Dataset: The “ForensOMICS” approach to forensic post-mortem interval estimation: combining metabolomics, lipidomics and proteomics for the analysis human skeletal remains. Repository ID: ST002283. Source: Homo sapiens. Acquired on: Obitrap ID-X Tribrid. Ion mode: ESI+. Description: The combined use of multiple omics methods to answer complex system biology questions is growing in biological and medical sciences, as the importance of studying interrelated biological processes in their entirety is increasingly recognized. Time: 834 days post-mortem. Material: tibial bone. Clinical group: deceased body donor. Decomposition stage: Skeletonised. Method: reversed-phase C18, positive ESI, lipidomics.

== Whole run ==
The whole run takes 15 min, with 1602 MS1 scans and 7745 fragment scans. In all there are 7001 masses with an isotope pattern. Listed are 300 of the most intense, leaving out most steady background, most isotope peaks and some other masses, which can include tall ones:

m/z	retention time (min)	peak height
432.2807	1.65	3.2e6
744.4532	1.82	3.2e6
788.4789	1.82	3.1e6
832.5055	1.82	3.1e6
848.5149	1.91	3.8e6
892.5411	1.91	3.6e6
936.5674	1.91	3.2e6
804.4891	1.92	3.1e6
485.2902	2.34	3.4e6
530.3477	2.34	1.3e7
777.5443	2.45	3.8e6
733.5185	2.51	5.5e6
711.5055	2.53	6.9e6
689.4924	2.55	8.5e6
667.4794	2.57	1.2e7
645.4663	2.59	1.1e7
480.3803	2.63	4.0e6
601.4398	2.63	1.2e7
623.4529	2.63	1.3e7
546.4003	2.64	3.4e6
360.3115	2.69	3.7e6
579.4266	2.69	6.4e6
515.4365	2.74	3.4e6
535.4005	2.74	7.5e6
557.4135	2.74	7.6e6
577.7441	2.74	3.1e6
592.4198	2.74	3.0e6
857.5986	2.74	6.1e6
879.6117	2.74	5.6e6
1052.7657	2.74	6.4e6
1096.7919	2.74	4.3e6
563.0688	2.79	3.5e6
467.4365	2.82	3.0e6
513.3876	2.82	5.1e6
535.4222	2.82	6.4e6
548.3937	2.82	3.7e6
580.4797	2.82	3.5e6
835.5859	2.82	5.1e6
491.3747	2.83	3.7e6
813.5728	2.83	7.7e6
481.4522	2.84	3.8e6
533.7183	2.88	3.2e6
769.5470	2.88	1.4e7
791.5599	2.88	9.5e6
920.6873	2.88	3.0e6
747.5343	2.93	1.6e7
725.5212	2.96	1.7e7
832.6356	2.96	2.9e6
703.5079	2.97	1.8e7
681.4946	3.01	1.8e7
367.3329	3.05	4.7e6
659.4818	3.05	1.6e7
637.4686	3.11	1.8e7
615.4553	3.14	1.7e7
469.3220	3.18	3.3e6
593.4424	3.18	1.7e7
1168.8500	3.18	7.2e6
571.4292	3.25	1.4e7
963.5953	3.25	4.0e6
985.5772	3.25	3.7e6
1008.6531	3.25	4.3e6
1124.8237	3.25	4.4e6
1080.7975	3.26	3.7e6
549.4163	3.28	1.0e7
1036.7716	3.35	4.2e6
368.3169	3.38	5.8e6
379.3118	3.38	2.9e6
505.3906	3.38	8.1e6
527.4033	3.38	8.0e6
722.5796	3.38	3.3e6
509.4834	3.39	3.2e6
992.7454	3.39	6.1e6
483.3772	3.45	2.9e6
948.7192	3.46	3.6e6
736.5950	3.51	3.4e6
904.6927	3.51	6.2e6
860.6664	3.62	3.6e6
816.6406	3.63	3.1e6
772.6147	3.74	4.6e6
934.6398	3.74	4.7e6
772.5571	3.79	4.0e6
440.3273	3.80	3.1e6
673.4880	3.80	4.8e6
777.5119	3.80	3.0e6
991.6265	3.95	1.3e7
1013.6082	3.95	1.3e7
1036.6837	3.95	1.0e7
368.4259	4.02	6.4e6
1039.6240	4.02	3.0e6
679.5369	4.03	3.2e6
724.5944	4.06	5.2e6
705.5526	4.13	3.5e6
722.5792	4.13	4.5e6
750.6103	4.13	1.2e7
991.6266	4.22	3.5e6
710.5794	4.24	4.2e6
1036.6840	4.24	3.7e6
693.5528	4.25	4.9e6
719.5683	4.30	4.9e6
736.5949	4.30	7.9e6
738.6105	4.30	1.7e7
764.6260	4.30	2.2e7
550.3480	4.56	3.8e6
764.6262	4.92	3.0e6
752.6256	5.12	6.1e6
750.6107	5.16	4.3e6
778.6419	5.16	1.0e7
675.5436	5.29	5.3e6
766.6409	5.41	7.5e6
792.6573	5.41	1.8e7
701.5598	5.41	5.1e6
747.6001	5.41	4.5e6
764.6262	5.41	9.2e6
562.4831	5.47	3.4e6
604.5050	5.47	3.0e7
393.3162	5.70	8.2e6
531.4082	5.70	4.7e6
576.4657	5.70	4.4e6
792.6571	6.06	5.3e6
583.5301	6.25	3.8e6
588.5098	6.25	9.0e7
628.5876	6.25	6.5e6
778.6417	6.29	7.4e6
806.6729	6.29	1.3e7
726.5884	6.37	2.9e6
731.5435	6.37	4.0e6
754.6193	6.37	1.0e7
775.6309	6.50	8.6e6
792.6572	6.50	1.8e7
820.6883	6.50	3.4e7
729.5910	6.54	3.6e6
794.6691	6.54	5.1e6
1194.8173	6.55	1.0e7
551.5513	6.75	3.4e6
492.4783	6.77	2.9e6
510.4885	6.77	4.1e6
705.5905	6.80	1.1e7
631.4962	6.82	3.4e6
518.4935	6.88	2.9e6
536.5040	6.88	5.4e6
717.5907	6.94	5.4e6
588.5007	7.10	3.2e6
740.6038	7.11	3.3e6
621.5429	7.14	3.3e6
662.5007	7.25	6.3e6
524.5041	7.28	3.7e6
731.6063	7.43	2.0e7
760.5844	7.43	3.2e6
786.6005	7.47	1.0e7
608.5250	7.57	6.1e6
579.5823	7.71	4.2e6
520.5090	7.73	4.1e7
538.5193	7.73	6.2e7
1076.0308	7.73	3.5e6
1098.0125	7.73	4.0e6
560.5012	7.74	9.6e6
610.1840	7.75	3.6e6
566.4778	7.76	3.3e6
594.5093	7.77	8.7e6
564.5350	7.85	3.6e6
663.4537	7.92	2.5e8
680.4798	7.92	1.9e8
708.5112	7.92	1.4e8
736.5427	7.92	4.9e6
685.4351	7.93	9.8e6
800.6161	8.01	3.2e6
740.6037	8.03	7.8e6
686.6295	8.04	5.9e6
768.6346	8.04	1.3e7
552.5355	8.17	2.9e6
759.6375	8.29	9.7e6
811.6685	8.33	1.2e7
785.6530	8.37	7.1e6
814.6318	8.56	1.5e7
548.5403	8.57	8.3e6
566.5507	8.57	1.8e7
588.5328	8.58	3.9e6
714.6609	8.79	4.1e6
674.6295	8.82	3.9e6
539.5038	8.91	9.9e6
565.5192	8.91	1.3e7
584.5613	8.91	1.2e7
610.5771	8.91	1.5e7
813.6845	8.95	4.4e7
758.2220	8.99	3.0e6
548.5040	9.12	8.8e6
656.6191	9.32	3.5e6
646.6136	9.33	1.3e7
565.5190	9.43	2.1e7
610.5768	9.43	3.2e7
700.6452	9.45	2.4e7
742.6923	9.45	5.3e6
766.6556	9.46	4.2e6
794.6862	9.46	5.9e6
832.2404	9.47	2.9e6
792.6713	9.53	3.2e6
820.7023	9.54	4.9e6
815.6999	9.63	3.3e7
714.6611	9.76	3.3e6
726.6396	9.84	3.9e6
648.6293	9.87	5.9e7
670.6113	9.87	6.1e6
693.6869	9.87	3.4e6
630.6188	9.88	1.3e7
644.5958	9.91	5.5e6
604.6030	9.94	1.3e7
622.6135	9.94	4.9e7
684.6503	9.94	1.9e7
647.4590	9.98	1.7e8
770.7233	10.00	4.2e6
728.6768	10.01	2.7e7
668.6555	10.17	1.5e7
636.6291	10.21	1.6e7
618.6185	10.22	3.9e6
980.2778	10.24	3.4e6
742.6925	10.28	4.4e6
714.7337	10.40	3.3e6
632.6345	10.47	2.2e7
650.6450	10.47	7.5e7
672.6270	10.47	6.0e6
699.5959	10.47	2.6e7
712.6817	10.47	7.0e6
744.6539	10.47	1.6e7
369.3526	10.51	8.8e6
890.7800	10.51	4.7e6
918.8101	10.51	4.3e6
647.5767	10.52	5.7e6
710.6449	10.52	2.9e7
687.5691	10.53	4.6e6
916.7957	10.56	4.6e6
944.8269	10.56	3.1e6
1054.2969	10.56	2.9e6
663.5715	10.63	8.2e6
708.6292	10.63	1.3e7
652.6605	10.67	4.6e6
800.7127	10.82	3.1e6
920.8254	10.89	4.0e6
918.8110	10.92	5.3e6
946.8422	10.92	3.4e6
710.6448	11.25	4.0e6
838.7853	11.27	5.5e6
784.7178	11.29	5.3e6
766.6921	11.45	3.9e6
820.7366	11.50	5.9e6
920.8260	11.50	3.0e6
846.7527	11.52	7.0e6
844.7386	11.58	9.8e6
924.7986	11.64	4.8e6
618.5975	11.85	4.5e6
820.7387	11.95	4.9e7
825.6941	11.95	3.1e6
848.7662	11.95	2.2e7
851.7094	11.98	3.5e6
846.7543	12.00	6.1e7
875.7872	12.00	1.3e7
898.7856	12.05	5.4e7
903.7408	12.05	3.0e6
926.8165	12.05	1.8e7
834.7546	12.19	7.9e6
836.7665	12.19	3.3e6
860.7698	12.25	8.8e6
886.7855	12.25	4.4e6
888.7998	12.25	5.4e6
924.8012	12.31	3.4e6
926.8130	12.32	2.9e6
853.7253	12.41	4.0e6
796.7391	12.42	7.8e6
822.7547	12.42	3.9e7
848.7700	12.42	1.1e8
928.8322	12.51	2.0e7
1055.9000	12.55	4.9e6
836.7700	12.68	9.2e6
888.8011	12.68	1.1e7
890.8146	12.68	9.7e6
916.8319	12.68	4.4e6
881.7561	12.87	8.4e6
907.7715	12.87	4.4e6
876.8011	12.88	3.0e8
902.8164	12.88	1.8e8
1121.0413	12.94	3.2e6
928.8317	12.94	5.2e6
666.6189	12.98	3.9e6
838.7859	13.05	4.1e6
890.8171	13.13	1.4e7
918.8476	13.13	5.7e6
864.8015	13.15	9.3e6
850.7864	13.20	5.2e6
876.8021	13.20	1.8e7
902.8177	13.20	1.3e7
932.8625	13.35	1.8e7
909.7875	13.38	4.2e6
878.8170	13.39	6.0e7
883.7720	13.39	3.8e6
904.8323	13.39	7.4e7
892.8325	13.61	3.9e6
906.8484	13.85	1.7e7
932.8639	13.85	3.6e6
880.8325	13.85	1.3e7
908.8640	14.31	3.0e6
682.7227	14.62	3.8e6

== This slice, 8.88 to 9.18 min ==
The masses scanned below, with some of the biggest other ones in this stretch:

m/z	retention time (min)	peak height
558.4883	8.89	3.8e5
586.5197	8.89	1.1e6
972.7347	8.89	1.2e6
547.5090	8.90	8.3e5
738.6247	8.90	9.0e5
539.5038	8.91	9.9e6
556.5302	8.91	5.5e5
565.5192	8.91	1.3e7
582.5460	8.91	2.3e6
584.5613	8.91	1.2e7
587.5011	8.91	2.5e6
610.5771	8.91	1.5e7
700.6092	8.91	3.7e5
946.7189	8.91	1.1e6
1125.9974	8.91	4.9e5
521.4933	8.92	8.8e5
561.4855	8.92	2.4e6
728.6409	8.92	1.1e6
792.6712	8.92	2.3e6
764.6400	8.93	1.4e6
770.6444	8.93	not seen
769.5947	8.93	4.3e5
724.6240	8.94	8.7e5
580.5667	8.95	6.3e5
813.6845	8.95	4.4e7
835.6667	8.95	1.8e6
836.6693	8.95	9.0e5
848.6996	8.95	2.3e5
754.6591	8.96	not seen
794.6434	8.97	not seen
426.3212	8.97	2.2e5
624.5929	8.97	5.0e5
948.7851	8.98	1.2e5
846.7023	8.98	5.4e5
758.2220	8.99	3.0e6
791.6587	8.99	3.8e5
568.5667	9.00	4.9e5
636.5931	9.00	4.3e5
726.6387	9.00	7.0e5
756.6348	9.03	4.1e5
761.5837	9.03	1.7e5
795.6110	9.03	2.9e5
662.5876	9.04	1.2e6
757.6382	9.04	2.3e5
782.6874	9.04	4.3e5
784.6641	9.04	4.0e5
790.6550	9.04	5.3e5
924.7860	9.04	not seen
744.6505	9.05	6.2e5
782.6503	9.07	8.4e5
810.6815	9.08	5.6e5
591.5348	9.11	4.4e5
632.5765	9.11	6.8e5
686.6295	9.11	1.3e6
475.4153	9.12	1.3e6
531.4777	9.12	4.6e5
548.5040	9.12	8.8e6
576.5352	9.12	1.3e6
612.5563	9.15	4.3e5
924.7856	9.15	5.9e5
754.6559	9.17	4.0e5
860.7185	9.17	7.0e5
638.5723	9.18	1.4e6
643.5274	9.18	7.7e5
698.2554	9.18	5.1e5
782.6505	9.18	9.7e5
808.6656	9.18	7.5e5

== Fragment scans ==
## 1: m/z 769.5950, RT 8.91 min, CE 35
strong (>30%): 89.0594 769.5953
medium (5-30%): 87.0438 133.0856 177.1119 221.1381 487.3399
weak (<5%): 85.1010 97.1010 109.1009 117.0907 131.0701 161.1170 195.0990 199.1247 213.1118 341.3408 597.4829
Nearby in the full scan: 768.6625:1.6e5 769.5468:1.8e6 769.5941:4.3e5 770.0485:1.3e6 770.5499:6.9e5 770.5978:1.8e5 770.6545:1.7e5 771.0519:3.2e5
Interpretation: Best ion formula, uncertain: C46H82NaO7+. The spectrum may be mixed.
Fragment ions: 85.1010: C6H13+ | 87.0438: C4H7O2+ | 97.1010: C7H13+ | 109.1009: C8H13+ | 117.0907: C6H13O2+ | 131.0701: C6H11O3+ | 161.1170: C8H17O3+ | 195.0990: C9H16NaO3+ | 213.1118: C11H17O4+ | 341.3408: C22H45O2+ | 597.4829: C37H66NaO4+ | 769.5953: C46H82NaO7+ precursor

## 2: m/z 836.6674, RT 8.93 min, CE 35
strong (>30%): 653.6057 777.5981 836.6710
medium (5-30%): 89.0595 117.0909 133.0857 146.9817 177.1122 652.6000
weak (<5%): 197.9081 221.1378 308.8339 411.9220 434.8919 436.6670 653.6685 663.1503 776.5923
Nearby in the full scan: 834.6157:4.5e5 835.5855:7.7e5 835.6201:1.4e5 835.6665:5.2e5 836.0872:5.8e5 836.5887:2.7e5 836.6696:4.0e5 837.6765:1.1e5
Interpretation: Likely the lipid SM 42:2;O2 (C47H93N2O6P, [M+Na]+). What was isolated is the M+1 isotope of that ion. The spectrum may be mixed.

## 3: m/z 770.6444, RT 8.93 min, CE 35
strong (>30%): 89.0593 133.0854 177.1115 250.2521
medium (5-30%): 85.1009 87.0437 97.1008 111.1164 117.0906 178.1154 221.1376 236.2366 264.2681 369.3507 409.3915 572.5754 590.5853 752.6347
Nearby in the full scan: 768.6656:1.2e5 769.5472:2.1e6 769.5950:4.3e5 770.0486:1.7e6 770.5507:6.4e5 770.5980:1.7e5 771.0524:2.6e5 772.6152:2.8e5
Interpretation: Mass differences fit H2O to 752.6347. By mass alone: 117.0906 C6H13O2+, 111.1164 C8H15+, 97.1008 C7H13+, 89.0593 C4H9O2+, 87.0437 C4H7O2+, 85.1009 C6H13+. Commonly read as 89.0593 (polyethylene glycol unit), though other structures fit.

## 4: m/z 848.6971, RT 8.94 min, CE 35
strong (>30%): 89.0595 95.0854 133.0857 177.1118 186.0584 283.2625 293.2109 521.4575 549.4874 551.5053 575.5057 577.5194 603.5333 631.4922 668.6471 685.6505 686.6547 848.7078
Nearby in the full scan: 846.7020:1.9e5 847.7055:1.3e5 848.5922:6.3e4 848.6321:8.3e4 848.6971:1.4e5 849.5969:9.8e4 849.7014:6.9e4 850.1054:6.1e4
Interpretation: By mass alone: 95.0854 C7H11+, 89.0595 C4H9O2+. Commonly read as 89.0595 (polyethylene glycol unit), though other structures fit. The spectrum may be mixed.

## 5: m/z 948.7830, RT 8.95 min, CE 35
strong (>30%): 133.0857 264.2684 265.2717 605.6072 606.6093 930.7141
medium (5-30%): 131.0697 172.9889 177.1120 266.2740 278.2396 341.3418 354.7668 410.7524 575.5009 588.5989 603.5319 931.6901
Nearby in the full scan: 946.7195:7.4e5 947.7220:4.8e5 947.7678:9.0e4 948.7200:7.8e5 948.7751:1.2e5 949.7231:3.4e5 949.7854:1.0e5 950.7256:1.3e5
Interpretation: Best ion formula, uncertain: C57H106NO9+. This scan alone may not settle the call. The spectrum may be mixed.
Fragment ions: 131.0697: C6H11O3+ | 264.2684: C18H34N+ | 341.3418: C22H45O2+ | 575.5009: C37H67O4+ | 603.5319: C39H71O4+ | 606.6093: C44H78+•

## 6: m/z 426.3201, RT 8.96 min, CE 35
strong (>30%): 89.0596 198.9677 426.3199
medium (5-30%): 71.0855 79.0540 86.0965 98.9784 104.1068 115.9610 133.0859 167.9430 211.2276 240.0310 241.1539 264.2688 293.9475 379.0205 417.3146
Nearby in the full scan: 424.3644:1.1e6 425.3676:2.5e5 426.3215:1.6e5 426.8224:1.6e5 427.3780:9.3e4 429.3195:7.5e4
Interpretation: Best ion formula, uncertain: C24H44NO5+. This scan alone may not settle the call. The spectrum may be mixed.

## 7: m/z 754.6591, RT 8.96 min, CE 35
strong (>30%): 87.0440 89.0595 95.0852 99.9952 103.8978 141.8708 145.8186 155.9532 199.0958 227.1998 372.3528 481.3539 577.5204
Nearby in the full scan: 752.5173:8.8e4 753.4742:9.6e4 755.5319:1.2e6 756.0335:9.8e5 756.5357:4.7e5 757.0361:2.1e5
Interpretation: Best ion formula, uncertain: C45H88NO7+.
Fragment ions: 87.0440: C4H7O2+ | 95.0852: C7H11+ | 199.0958: C10H15O4+ | 227.1998: C14H27O2+ | 577.5204: C37H69O4+

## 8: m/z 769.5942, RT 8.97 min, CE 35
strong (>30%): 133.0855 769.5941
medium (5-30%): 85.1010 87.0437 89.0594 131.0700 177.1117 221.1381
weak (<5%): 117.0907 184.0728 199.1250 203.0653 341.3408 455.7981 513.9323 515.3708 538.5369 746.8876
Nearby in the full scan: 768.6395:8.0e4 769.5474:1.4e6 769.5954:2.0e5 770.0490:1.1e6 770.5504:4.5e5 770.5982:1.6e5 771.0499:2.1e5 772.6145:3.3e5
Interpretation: Best ion formula, uncertain: C46H82NaO7+. The spectrum may be mixed.
Fragment ions: 85.1010: C6H13+ | 87.0437: C4H7O2+ | 117.0907: C6H13O2+ | 131.0700: C6H11O3+ | 341.3408: C22H45O2+ | 769.5941: C46H82NaO7+ precursor

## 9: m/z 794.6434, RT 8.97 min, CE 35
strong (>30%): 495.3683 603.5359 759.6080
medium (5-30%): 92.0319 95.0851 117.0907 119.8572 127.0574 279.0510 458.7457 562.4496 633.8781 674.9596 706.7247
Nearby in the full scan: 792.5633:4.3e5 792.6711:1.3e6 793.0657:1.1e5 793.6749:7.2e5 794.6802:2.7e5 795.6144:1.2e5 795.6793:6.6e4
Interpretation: By mass alone: 117.0907 C6H13O2+, 95.0851 C7H11+.

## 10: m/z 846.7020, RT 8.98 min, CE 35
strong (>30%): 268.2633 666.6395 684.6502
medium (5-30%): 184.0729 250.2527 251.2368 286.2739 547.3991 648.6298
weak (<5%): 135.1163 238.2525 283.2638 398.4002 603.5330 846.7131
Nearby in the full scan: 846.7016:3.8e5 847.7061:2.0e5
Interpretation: Likely formula C48H95NO10 ([M+H]+, ion C48H96NO10+). Likely class: Sphingolipids.
Fragment ions: 238.2525: C16H32N+ | 250.2527: C17H32N+ | 251.2368: C17H31O+ | 268.2633: C17H34NO+ | 286.2739: C17H36NO2+ | 398.4002: C25H52NO2+ | 648.6298: C42H82NO3+ | 666.6395: C42H84NO4+ | 684.6502: C42H86NO5+

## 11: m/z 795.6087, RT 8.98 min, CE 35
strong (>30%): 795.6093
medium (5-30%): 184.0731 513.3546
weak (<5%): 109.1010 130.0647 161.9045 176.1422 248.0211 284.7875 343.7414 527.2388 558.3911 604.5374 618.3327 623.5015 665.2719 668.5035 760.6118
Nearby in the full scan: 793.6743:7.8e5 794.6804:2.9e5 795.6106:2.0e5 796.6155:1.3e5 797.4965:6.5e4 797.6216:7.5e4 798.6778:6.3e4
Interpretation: By mass alone: 130.0647 C9H8N+, 109.1010 C8H13+. Commonly read as 130.0647 (indole methylene), though other structures fit.

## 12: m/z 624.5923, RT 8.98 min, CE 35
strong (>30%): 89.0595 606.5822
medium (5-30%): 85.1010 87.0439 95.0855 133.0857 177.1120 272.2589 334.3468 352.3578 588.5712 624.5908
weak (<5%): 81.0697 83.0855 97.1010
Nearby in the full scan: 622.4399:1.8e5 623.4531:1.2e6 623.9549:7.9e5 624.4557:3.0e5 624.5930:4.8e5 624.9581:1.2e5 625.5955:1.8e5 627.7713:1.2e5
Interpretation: A weak lead: Cer 39:1;O3, C39H77NO4, [M+H]+. The spectrum may be mixed.
Fragment ions: 81.0697: C6H9+ | 85.1010: C6H13+ | 87.0439: C4H7O2+ | 95.0855: C7H11+ | 97.1010: C7H13+ | 272.2589: C16H34NO2+ | 334.3468: C23H44N+ | 352.3578: C23H46NO+ | 588.5712: C39H74NO2+ (loss of 2 H2O) | 606.5822: C39H76NO3+ (loss of H2O) | 624.5908: C39H78NO4+ precursor

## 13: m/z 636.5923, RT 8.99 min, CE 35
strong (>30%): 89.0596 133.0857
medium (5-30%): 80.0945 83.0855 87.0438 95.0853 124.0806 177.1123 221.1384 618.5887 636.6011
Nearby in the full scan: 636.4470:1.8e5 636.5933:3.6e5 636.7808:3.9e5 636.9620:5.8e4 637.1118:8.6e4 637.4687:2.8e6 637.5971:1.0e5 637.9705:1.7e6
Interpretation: Best ion formula, uncertain: C40H78NO4+. This ion alone may not settle the call. The spectrum may be mixed.
Fragment ions: 83.0855: C6H11+ | 87.0438: C4H7O2+ | 95.0853: C7H11+

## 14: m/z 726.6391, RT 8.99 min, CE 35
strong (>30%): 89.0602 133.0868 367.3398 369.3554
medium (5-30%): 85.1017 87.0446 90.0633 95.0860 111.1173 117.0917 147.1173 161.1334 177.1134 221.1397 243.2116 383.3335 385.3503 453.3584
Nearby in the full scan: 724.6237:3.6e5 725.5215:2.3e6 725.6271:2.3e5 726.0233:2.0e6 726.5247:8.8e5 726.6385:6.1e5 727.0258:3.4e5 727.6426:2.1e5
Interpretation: By mass alone: 147.1173 C11H15+, 111.1173 C8H15+, 95.0860 C7H11+, 89.0602 C4H9O2+, 87.0446 C4H7O2+, 85.1017 C6H13+. Commonly read as 89.0602 (polyethylene glycol unit), though other structures fit. The spectrum may be mixed.

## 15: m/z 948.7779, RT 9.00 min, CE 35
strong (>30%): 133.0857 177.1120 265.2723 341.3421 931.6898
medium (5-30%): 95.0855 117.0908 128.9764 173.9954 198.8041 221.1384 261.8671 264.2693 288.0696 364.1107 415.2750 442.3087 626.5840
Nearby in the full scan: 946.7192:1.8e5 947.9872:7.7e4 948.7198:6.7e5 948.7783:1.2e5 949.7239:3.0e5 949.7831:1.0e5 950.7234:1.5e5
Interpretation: By mass alone: 117.0908 C6H13O2+, 95.0855 C7H11+. The spectrum may be mixed.

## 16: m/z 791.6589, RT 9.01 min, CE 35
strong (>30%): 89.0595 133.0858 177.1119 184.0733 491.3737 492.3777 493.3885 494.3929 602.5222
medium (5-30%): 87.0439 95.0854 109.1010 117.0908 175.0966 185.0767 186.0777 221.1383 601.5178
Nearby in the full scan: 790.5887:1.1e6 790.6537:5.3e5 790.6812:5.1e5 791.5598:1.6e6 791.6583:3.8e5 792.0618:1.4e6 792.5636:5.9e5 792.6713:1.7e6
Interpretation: By mass alone: 117.0908 C6H13O2+, 109.1010 C8H13+, 95.0854 C7H11+, 89.0595 C4H9O2+, 87.0439 C4H7O2+. Commonly read as 89.0595 (polyethylene glycol unit), though other structures fit. The spectrum may be mixed.

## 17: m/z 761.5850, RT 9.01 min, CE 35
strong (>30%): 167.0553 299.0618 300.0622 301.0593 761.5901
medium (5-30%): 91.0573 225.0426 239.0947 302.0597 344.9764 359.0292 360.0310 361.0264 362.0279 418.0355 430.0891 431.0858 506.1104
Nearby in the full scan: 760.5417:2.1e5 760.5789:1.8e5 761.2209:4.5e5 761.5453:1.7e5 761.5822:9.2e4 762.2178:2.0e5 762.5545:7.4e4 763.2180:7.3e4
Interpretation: Unassigned. The spectrum may be mixed.

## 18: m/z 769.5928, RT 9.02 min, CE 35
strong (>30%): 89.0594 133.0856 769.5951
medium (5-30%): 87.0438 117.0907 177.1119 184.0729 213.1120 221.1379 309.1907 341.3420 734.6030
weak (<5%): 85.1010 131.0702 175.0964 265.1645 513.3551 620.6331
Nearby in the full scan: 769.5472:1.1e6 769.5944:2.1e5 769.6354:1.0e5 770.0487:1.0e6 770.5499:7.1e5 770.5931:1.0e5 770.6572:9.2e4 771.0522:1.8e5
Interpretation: Best ion formula, uncertain: C46H82NaO7+. The spectrum may be mixed.
Fragment ions: 85.1010: C6H13+ | 87.0438: C4H7O2+ | 117.0907: C6H13O2+ | 131.0702: C6H11O3+ | 175.0964: C8H15O4+ | 213.1120: C11H17O4+ | 265.1645: C12H25O6+ | 309.1907: C14H29O7+ | 341.3420: C22H45O2+ | 513.3551: C30H50NaO5+ | 769.5951: C46H82NaO7+ precursor

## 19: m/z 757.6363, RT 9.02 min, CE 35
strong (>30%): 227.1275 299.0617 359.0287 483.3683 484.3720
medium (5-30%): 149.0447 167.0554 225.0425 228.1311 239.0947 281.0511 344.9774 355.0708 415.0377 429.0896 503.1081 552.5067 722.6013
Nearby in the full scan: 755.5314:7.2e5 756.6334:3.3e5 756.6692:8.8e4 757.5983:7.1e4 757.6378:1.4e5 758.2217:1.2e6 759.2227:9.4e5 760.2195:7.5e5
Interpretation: Not annotated. The spectrum may be mixed.

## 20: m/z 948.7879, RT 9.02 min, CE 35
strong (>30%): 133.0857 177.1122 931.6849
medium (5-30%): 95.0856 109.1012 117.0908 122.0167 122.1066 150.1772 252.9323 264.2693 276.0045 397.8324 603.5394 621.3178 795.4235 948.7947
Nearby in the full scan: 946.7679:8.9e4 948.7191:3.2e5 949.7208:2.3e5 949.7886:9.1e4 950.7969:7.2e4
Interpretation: Best ion formula, uncertain: C57H106NO9+. This scan alone may not settle the call.
Fragment ions: 95.0856: C7H11+ | 109.1012: C8H13+ | 117.0908: C6H13O2+ | 264.2693: C18H34N+ | 948.7947: C57H106NO9+ precursor

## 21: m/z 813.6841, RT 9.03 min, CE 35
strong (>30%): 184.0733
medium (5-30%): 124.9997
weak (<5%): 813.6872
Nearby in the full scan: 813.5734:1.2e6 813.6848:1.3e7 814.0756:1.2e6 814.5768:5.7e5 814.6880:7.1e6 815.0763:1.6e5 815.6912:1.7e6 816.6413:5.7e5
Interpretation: Likely formula C47H93N2O6P ([M+H]+, ion C47H94N2O6P+). Likely class: Sphingolipids.
Fragment ions: 124.9997: C2H6O4P+ | 184.0733: C5H15NO4P+ | 813.6872: C47H94N2O6P+ precursor

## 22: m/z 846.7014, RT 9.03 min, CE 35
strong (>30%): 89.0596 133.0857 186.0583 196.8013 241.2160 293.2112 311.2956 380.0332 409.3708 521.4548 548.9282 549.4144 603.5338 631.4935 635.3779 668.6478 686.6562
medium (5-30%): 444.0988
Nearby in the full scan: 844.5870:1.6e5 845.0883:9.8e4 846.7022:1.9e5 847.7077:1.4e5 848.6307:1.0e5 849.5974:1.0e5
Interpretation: Composition C48H96NO10+; not identified further. This scan alone may not settle the call.

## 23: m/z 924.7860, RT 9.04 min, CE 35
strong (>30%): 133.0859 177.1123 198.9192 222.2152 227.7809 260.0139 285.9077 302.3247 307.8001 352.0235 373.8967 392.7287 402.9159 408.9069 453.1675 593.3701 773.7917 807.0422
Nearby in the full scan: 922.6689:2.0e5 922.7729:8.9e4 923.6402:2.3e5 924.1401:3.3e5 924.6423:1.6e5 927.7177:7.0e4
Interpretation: Best ion formula, uncertain: C55H106NO9+. This scan alone may not settle the call. Much of the strong signal is not assigned to this ion.

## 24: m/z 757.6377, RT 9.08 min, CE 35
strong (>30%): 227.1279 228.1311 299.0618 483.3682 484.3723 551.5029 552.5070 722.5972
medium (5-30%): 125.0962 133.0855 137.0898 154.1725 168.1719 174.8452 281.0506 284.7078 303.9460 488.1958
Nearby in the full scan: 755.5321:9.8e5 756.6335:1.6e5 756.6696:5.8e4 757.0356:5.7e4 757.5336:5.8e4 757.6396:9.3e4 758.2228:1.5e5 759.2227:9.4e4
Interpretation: By mass alone: 125.0962 C8H13O+. The spectrum may be mixed.

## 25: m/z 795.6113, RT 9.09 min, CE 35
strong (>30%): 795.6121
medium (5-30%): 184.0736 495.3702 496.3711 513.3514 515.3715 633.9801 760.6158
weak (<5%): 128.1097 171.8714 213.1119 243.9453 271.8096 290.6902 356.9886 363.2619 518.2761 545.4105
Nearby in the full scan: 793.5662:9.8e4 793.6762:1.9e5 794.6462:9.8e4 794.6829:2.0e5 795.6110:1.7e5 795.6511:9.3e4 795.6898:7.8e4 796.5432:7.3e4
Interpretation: Unknown.

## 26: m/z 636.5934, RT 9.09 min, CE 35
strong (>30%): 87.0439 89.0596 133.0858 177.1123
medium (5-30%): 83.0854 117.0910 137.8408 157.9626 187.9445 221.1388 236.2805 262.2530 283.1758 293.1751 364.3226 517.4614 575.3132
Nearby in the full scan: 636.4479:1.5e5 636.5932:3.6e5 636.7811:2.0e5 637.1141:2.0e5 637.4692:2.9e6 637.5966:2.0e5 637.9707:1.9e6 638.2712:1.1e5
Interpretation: By mass alone: 117.0910 C6H13O2+, 89.0596 C4H9O2+, 87.0439 C4H7O2+, 83.0854 C6H11+. Commonly read as 89.0596 (polyethylene glycol unit), though other structures fit. The spectrum may be mixed.

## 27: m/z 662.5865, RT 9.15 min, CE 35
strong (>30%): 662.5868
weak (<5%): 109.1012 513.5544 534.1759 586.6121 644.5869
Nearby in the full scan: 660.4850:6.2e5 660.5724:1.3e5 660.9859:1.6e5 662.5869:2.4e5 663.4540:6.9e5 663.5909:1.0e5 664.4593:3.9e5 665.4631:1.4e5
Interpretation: Reads as inorganic or metal-containing ion.

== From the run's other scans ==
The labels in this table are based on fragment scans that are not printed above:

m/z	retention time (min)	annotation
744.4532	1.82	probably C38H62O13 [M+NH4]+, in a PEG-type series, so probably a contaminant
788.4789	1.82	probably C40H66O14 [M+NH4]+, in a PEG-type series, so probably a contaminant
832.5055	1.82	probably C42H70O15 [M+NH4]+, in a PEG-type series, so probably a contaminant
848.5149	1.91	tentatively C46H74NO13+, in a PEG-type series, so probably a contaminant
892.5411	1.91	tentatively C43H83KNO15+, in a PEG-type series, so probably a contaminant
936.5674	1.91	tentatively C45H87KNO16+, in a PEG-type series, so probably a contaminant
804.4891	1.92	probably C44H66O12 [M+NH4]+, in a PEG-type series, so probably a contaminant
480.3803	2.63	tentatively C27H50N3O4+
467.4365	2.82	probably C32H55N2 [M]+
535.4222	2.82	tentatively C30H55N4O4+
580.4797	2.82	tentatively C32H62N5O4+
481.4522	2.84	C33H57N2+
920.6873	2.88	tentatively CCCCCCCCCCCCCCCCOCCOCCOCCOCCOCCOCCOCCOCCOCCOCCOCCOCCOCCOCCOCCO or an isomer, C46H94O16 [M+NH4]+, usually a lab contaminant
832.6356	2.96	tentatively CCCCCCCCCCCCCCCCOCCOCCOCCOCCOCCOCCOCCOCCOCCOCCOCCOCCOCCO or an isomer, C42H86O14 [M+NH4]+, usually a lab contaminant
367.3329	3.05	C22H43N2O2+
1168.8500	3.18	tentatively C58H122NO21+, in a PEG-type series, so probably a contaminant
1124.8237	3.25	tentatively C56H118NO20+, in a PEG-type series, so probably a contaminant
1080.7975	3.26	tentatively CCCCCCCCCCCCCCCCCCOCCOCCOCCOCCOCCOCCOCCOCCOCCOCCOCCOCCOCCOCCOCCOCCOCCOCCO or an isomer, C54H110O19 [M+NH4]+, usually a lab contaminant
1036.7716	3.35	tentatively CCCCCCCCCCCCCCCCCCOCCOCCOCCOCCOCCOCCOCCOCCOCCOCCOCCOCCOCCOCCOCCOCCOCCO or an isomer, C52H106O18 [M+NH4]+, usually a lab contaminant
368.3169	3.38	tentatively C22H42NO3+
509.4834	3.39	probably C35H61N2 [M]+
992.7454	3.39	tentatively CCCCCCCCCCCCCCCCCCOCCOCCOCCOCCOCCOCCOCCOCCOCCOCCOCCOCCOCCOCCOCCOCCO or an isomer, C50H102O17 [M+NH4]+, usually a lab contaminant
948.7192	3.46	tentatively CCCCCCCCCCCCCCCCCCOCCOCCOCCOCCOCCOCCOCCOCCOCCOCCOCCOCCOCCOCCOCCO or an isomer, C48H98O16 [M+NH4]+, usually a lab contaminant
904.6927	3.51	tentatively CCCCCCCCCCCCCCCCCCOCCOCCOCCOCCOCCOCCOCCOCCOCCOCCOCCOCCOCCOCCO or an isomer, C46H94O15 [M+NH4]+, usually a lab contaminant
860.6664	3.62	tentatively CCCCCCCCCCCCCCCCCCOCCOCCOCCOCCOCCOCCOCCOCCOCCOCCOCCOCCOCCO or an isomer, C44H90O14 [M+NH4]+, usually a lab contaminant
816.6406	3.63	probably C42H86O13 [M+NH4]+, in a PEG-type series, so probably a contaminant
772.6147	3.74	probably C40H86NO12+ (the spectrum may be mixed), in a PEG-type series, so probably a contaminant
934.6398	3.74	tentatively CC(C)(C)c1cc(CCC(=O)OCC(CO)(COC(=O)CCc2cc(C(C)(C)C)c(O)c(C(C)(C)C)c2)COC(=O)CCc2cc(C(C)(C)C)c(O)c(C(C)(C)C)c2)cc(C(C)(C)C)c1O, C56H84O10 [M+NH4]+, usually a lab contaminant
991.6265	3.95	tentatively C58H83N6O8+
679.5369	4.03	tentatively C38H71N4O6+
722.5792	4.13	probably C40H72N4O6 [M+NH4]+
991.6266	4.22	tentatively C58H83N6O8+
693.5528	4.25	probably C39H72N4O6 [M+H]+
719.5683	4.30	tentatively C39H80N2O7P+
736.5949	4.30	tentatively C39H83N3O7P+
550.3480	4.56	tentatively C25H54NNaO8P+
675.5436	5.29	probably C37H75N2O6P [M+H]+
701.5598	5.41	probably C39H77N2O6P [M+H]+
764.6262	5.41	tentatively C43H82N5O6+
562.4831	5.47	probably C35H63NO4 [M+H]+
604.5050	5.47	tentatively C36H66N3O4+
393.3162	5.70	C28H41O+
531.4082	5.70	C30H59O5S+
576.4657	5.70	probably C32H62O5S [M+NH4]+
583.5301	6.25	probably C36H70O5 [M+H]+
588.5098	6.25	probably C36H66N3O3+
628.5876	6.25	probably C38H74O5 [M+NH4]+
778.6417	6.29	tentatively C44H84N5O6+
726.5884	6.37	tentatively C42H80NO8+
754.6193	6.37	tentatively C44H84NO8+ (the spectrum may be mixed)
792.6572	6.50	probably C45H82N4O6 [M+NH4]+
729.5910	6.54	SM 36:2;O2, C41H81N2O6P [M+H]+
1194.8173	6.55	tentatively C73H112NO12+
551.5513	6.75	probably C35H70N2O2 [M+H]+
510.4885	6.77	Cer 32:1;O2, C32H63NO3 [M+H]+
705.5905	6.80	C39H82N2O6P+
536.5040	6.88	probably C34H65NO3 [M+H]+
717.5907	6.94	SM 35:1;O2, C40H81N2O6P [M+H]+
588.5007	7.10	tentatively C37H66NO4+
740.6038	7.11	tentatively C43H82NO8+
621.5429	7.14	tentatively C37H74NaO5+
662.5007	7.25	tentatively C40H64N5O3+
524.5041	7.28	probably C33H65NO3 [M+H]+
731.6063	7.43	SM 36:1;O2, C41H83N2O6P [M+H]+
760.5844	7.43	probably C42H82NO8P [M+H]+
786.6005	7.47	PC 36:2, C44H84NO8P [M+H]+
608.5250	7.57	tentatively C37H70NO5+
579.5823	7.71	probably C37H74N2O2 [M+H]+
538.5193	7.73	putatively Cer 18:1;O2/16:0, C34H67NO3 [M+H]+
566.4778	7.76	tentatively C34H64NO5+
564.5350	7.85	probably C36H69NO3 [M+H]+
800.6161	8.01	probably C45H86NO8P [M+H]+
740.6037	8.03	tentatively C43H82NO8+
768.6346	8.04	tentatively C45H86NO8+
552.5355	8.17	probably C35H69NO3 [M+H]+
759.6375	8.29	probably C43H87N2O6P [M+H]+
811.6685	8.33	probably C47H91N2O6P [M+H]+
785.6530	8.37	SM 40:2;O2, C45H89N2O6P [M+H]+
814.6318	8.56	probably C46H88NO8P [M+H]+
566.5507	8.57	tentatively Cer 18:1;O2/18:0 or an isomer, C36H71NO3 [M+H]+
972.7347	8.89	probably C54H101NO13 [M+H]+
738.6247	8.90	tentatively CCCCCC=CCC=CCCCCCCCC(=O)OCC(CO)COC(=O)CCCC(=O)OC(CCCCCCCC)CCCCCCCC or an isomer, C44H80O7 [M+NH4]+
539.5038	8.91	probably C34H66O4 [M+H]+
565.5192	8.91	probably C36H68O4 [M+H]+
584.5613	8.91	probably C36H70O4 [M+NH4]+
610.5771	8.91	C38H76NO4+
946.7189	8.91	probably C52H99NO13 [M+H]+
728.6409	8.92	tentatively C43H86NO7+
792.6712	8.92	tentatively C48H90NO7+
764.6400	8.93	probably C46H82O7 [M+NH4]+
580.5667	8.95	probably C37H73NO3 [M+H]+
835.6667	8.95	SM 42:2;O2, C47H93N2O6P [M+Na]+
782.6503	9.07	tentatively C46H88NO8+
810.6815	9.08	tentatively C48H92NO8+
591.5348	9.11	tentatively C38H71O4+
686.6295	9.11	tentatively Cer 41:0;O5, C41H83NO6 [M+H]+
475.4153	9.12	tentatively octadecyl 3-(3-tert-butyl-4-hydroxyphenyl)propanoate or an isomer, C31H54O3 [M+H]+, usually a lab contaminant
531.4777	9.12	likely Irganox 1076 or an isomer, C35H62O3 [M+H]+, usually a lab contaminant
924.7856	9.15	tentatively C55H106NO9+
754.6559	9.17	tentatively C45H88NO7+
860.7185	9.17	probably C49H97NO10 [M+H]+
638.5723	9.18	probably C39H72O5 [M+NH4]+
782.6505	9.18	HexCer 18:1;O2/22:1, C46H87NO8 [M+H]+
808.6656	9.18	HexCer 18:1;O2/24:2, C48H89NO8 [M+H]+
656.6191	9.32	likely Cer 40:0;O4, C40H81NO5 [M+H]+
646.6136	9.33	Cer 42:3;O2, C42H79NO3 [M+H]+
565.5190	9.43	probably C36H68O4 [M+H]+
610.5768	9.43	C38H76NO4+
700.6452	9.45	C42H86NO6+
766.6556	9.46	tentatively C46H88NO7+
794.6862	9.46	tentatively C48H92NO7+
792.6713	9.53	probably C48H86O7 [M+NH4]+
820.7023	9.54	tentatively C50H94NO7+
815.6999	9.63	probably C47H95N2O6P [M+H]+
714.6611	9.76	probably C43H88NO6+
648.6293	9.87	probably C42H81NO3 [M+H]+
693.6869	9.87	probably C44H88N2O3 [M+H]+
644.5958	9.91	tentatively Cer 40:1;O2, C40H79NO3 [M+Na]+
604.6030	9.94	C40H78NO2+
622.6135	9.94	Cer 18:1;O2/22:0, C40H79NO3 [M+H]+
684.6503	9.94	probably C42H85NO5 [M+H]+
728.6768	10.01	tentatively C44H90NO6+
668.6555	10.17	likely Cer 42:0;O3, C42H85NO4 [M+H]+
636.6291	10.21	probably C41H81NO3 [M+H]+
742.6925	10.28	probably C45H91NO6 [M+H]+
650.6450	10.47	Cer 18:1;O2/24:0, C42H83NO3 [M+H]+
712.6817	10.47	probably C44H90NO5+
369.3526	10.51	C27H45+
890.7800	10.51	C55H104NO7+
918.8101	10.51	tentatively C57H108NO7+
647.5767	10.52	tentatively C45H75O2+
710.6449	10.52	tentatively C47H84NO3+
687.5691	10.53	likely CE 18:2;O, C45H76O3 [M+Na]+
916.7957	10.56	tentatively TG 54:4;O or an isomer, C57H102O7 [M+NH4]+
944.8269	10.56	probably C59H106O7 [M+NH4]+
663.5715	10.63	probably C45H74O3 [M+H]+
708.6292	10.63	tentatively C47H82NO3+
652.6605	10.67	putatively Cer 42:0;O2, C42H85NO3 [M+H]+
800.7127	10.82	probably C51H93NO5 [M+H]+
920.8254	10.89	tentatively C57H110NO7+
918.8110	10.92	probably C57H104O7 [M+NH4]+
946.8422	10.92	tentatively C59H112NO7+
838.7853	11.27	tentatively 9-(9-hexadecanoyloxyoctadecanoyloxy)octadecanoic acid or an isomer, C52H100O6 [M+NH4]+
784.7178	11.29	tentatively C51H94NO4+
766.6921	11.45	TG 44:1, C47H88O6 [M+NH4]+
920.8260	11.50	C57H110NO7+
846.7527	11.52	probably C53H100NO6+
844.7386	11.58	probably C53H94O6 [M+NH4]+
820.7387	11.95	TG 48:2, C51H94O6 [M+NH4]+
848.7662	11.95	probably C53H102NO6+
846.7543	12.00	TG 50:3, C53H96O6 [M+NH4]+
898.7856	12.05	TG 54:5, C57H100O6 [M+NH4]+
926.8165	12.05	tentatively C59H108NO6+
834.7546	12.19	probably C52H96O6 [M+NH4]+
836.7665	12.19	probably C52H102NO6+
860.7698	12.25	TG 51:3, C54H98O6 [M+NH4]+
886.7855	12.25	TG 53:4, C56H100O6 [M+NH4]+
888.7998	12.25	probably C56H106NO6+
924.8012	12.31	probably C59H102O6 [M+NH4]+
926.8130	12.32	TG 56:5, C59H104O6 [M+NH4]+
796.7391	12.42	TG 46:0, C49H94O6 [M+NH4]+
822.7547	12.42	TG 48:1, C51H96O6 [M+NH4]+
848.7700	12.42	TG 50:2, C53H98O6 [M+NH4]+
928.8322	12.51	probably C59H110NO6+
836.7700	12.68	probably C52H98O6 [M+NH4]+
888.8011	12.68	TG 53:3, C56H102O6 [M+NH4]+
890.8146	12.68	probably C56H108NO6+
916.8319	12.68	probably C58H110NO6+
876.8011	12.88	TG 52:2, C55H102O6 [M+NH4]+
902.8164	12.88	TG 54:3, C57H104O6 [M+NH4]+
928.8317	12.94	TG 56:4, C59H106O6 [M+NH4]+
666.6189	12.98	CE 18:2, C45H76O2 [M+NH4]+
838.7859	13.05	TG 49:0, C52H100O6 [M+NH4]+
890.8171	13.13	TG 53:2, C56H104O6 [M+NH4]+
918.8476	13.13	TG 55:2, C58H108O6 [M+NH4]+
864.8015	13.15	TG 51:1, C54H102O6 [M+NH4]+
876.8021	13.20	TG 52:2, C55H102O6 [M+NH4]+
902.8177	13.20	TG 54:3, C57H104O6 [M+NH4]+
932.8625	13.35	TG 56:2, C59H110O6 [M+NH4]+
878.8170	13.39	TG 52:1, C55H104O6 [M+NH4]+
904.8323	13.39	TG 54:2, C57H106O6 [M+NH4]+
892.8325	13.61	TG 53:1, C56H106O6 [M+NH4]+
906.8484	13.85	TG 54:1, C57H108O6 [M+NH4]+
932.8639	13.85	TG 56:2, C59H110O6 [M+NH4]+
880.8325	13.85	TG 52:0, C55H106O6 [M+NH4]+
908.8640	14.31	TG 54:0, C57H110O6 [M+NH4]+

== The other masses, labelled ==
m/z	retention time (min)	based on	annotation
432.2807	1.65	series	likely an ethoxylated polymer, in a series 44.026 Da apart in neutral mass
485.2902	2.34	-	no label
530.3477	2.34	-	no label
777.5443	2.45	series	likely an ethoxylated polymer, in a series 44.026 Da apart in neutral mass
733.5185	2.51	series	likely an ethoxylated polymer, in a series 44.026 Da apart in neutral mass
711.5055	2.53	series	likely an ethoxylated polymer, in a series 44.026 Da apart in neutral mass
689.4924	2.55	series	likely an ethoxylated polymer, in a series 44.026 Da apart in neutral mass
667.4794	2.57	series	likely an ethoxylated polymer, in a series 44.026 Da apart in neutral mass
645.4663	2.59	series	likely an ethoxylated polymer, in a series 44.026 Da apart in neutral mass
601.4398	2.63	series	likely an ethoxylated polymer, in a series 44.026 Da apart in neutral mass
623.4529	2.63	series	likely an ethoxylated polymer, in a series 44.026 Da apart in neutral mass
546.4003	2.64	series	likely an ethoxylated polymer, in a series 44.026 Da apart in neutral mass
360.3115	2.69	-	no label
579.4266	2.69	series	likely an ethoxylated polymer, in a series 44.026 Da apart in neutral mass
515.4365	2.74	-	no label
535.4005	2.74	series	likely an ethoxylated polymer, in a series 44.026 Da apart in neutral mass
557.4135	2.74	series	likely an ethoxylated polymer, in a series 44.026 Da apart in neutral mass
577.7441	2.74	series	likely an ethoxylated polymer, in a series 44.026 Da apart in neutral mass
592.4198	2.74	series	likely an ethoxylated polymer, in a series 44.026 Da apart in neutral mass
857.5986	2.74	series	likely an ethoxylated polymer, in a series 44.026 Da apart in neutral mass
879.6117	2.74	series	likely an ethoxylated polymer, in a series 44.026 Da apart in neutral mass
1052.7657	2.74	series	likely an ethoxylated polymer, in a series 44.026 Da apart in neutral mass
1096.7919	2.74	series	likely an ethoxylated polymer, in a series 44.026 Da apart in neutral mass
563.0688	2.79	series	likely an ethoxylated polymer, in a series 44.026 Da apart in neutral mass
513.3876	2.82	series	likely an ethoxylated polymer, in a series 44.026 Da apart in neutral mass
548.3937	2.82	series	likely an ethoxylated polymer, in a series 44.026 Da apart in neutral mass
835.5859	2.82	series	likely an ethoxylated polymer, in a series 44.026 Da apart in neutral mass
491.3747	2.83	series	likely an ethoxylated polymer, in a series 44.026 Da apart in neutral mass
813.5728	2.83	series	likely an ethoxylated polymer, in a series 44.026 Da apart in neutral mass
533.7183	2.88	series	likely an ethoxylated polymer, in a series 44.026 Da apart in neutral mass
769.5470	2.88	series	likely an ethoxylated polymer, in a series 44.026 Da apart in neutral mass
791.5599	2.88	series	likely an ethoxylated polymer, in a series 44.026 Da apart in neutral mass
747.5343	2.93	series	likely an ethoxylated polymer, in a series 44.026 Da apart in neutral mass
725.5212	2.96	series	likely an ethoxylated polymer, in a series 44.026 Da apart in neutral mass
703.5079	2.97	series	likely an ethoxylated polymer, in a series 44.026 Da apart in neutral mass
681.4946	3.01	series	likely an ethoxylated polymer, in a series 44.026 Da apart in neutral mass
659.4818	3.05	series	likely an ethoxylated polymer, in a series 44.026 Da apart in neutral mass
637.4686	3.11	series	likely an ethoxylated polymer, in a series 44.026 Da apart in neutral mass
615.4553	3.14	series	likely an ethoxylated polymer, in a series 44.026 Da apart in neutral mass
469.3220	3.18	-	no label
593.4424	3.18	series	likely an ethoxylated polymer, in a series 44.026 Da apart in neutral mass
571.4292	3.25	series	likely an ethoxylated polymer, in a series 44.026 Da apart in neutral mass
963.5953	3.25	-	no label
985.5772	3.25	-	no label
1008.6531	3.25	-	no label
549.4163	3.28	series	likely an ethoxylated polymer, in a series 44.026 Da apart in neutral mass
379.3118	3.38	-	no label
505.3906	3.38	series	likely an ethoxylated polymer, in a series 44.026 Da apart in neutral mass
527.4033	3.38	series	likely an ethoxylated polymer, in a series 44.026 Da apart in neutral mass
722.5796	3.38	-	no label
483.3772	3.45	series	likely an ethoxylated polymer, in a series 44.026 Da apart in neutral mass
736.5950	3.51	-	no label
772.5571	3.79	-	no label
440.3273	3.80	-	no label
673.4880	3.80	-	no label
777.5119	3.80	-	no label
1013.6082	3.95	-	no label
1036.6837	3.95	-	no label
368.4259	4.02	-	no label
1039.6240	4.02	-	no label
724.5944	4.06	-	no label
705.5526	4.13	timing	probably [M+H]+ of the molecule that gives 722.5792 (C40H72N4O6)
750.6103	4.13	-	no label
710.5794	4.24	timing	probably [M+NH4]+ of the molecule that gives 693.5528 (C39H72N4O6)
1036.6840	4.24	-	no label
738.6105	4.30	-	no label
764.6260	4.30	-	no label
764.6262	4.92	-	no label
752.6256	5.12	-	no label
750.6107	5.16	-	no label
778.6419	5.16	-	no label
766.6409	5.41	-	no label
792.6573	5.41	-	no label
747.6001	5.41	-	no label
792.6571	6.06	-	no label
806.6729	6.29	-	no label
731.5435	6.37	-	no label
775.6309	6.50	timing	probably [M+H]+ of the molecule that gives 792.6572 (C45H82N4O6)
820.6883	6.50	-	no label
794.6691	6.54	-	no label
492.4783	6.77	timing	probably [M+H-H2O]+ of the molecule that gives 510.4885 (Cer 32:1;O2)
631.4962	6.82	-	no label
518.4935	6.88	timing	probably [M+H-H2O]+ of the molecule that gives 536.5040 (C34H65NO3)
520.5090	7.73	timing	probably [M+H-H2O]+ of the molecule that gives 538.5193 (putatively Cer 18:1;O2/16:0)
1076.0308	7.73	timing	probably [2M+H]+ of the molecule that gives 538.5193 (putatively Cer 18:1;O2/16:0)
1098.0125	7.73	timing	probably [2M+Na]+ of the molecule that gives 538.5193 (putatively Cer 18:1;O2/16:0)
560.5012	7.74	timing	probably [M+Na]+ of the molecule that gives 538.5193 (putatively Cer 18:1;O2/16:0)
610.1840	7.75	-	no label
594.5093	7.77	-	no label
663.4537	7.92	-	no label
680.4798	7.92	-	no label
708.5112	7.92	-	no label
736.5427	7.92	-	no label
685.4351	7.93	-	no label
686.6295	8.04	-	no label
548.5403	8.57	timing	probably [M+H-H2O]+ of the molecule that gives 566.5507 (tentatively Cer 18:1;O2/18:0 or an isomer)
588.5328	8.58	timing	probably [M+Na]+ of the molecule that gives 566.5507 (tentatively Cer 18:1;O2/18:0 or an isomer)
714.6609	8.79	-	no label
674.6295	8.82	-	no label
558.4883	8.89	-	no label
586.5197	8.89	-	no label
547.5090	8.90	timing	probably [M+H-H2O]+ of the molecule that gives 565.5192 (C36H68O4)
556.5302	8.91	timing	probably [M+NH4]+ of the molecule that gives 539.5038 (C34H66O4)
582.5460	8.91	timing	probably [M+NH4]+ of the molecule that gives 565.5192 (C36H68O4)
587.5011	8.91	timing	probably [M+Na]+ of the molecule that gives 565.5192 (C36H68O4)
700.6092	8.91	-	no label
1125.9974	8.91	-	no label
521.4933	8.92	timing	probably [M+H-H2O]+ of the molecule that gives 539.5038 (C34H66O4)
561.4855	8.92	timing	probably [M+Na]+ of the molecule that gives 539.5038 (C34H66O4)
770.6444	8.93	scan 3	no label
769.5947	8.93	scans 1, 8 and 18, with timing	probably [M+Na]+ of the molecule that gives 764.6400 (C46H82O7)
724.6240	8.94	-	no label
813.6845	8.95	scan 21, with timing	probably [M+H]+ of the molecule that gives 835.6667 (SM 42:2;O2)
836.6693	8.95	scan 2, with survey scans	probably an isotope peak of 835.6667
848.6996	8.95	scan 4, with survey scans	probably an isotope peak of 846.7023
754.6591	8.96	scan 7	tentatively C45H88NO7+ (not in the survey scan, so doubtful)
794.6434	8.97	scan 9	no label
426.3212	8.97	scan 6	tentatively C24H44NO5+ (the spectrum may be mixed)
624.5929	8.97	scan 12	tentatively Cer 39:1;O3, C39H77NO4 [M+H]+ (the spectrum may be mixed)
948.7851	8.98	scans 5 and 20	tentatively C57H106NO9+ (the spectrum may be mixed)
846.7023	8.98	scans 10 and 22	probably C48H95NO10 [M+H]+
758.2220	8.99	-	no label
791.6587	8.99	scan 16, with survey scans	probably an isotope peak of 790.6550
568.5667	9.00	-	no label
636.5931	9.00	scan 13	tentatively C40H78NO4+ (the spectrum may be mixed)
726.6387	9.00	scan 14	no label
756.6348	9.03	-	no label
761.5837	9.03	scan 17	no label
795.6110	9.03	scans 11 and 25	no label
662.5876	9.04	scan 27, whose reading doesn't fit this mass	no label
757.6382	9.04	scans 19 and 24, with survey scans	probably an isotope peak of 756.6348
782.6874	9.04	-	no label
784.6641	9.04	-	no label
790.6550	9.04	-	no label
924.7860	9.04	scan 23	tentatively C55H106NO9+ (the spectrum may be mixed) (not in the survey scan, so doubtful)
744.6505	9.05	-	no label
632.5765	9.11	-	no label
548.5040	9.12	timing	probably [M+NH4]+ of the molecule that gives 531.4777 (likely Irganox 1076 or an isomer), usually a lab contaminant
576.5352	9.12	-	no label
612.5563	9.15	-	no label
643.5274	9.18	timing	probably [M+Na]+ of the molecule that gives 638.5723 (C39H72O5)
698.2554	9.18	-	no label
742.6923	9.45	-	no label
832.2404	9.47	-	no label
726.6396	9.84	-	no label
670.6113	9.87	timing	probably [M+Na]+ of the molecule that gives 648.6293 (C42H81NO3)
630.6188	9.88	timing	probably [M+H-H2O]+ of the molecule that gives 648.6293 (C42H81NO3)
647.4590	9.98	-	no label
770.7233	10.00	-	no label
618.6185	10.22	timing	probably [M+H-H2O]+ of the molecule that gives 636.6291 (C41H81NO3)
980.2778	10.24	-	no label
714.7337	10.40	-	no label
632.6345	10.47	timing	probably [M+H-H2O]+ of the molecule that gives 650.6450 (Cer 18:1;O2/24:0)
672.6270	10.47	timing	probably [M+Na]+ of the molecule that gives 650.6450 (Cer 18:1;O2/24:0)
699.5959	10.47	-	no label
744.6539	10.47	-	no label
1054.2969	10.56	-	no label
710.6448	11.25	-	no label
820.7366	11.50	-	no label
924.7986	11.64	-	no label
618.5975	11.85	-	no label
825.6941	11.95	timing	probably [M+Na]+ of the molecule that gives 820.7387 (TG 48:2)
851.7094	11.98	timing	probably [M+Na]+ of the molecule that gives 846.7543 (TG 50:3)
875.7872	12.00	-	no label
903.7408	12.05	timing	probably [M+Na]+ of the molecule that gives 898.7856 (TG 54:5)
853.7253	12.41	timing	probably [M+Na]+ of the molecule that gives 848.7700 (TG 50:2)
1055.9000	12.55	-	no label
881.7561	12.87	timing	probably [M+Na]+ of the molecule that gives 876.8011 (TG 52:2)
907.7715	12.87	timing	probably [M+Na]+ of the molecule that gives 902.8164 (TG 54:3)
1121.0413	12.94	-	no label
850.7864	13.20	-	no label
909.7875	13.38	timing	probably [M+Na]+ of the molecule that gives 904.8323 (TG 54:2)
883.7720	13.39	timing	probably [M+Na]+ of the molecule that gives 878.8170 (TG 52:1)
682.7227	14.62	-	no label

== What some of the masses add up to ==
- At 4.13 min, 2 masses probably come from one molecule, C40H72N4O6: 722.5792 [M+NH4]+ and 705.5526 [M+H]+.
- At 4.25 min, 2 masses probably come from one molecule, C39H72N4O6: 693.5528 [M+H]+ and 710.5794 [M+NH4]+.
- At 6.50 min, 2 masses probably come from one molecule, C45H82N4O6: 792.6572 [M+NH4]+ and 775.6309 [M+H]+.
- At 6.77 min, 2 masses probably come from one molecule, Cer 32:1;O2 (C32H63NO3): 510.4885 [M+H]+ and 492.4783 [M+H-H2O]+.
- At 6.88 min, 2 masses probably come from one molecule, C34H65NO3: 536.5040 [M+H]+ and 518.4935 [M+H-H2O]+.
- At 7.73 min, 5 masses probably come from one molecule, putatively Cer 18:1;O2/16:0 (C34H67NO3): 538.5193 [M+H]+, 560.5012 [M+Na]+, 520.5090 [M+H-H2O]+, 1076.0308 [2M+H]+ and 1098.0125 [2M+Na]+.
- At 8.57 min, 3 masses probably come from one molecule, tentatively Cer 18:1;O2/18:0 or an isomer (C36H71NO3): 566.5507 [M+H]+, 588.5328 [M+Na]+ and 548.5403 [M+H-H2O]+.
- At 8.91 min, 4 masses probably come from one molecule, C36H68O4: 565.5192 [M+H]+, 587.5011 [M+Na]+, 582.5460 [M+NH4]+ and 547.5090 [M+H-H2O]+.
- At 8.91 min, 4 masses probably come from one molecule, C34H66O4: 539.5038 [M+H]+, 561.4855 [M+Na]+, 556.5302 [M+NH4]+ and 521.4933 [M+H-H2O]+.
- At 8.93 min, 2 masses probably come from one molecule, C46H82O7: 764.6400 [M+NH4]+ and 769.5947 [M+Na]+.
- At 8.95 min, 2 masses probably come from one molecule, SM 42:2;O2 (C47H93N2O6P): 835.6667 [M+Na]+ and 813.6845 [M+H]+.
- At 9.12 min, 2 masses probably come from one molecule, likely Irganox 1076 or an isomer (C35H62O3), usually a lab contaminant: 531.4777 [M+H]+ and 548.5040 [M+NH4]+.
- At 9.18 min, 2 masses probably come from one molecule, C39H72O5: 638.5723 [M+NH4]+ and 643.5274 [M+Na]+.
- At 9.87 min, 3 masses probably come from one molecule, C42H81NO3: 648.6293 [M+H]+, 670.6113 [M+Na]+ and 630.6188 [M+H-H2O]+.
- At 10.21 min, 2 masses probably come from one molecule, C41H81NO3: 636.6291 [M+H]+ and 618.6185 [M+H-H2O]+.
- At 10.47 min, 3 masses probably come from one molecule, Cer 18:1;O2/24:0 (C42H83NO3): 650.6450 [M+H]+, 672.6270 [M+Na]+ and 632.6345 [M+H-H2O]+.
- At 11.95 min, 2 masses probably come from one molecule, TG 48:2 (C51H94O6): 820.7387 [M+NH4]+ and 825.6941 [M+Na]+.
- At 12.00 min, 2 masses probably come from one molecule, TG 50:3 (C53H96O6): 846.7543 [M+NH4]+ and 851.7094 [M+Na]+.
- At 12.05 min, 2 masses probably come from one molecule, TG 54:5 (C57H100O6): 898.7856 [M+NH4]+ and 903.7408 [M+Na]+.
- At 12.42 min, 2 masses probably come from one molecule, TG 50:2 (C53H98O6): 848.7700 [M+NH4]+ and 853.7253 [M+Na]+.
- At 12.88 min, 2 masses probably come from one molecule, TG 52:2 (C55H102O6): 876.8011 [M+NH4]+ and 881.7561 [M+Na]+.
- At 12.88 min, 2 masses probably come from one molecule, TG 54:3 (C57H104O6): 902.8164 [M+NH4]+ and 907.7715 [M+Na]+.
- At 13.39 min, 2 masses probably come from one molecule, TG 54:2 (C57H106O6): 904.8323 [M+NH4]+ and 909.7875 [M+Na]+.
- At 13.39 min, 2 masses probably come from one molecule, TG 52:1 (C55H104O6): 878.8170 [M+NH4]+ and 883.7720 [M+Na]+.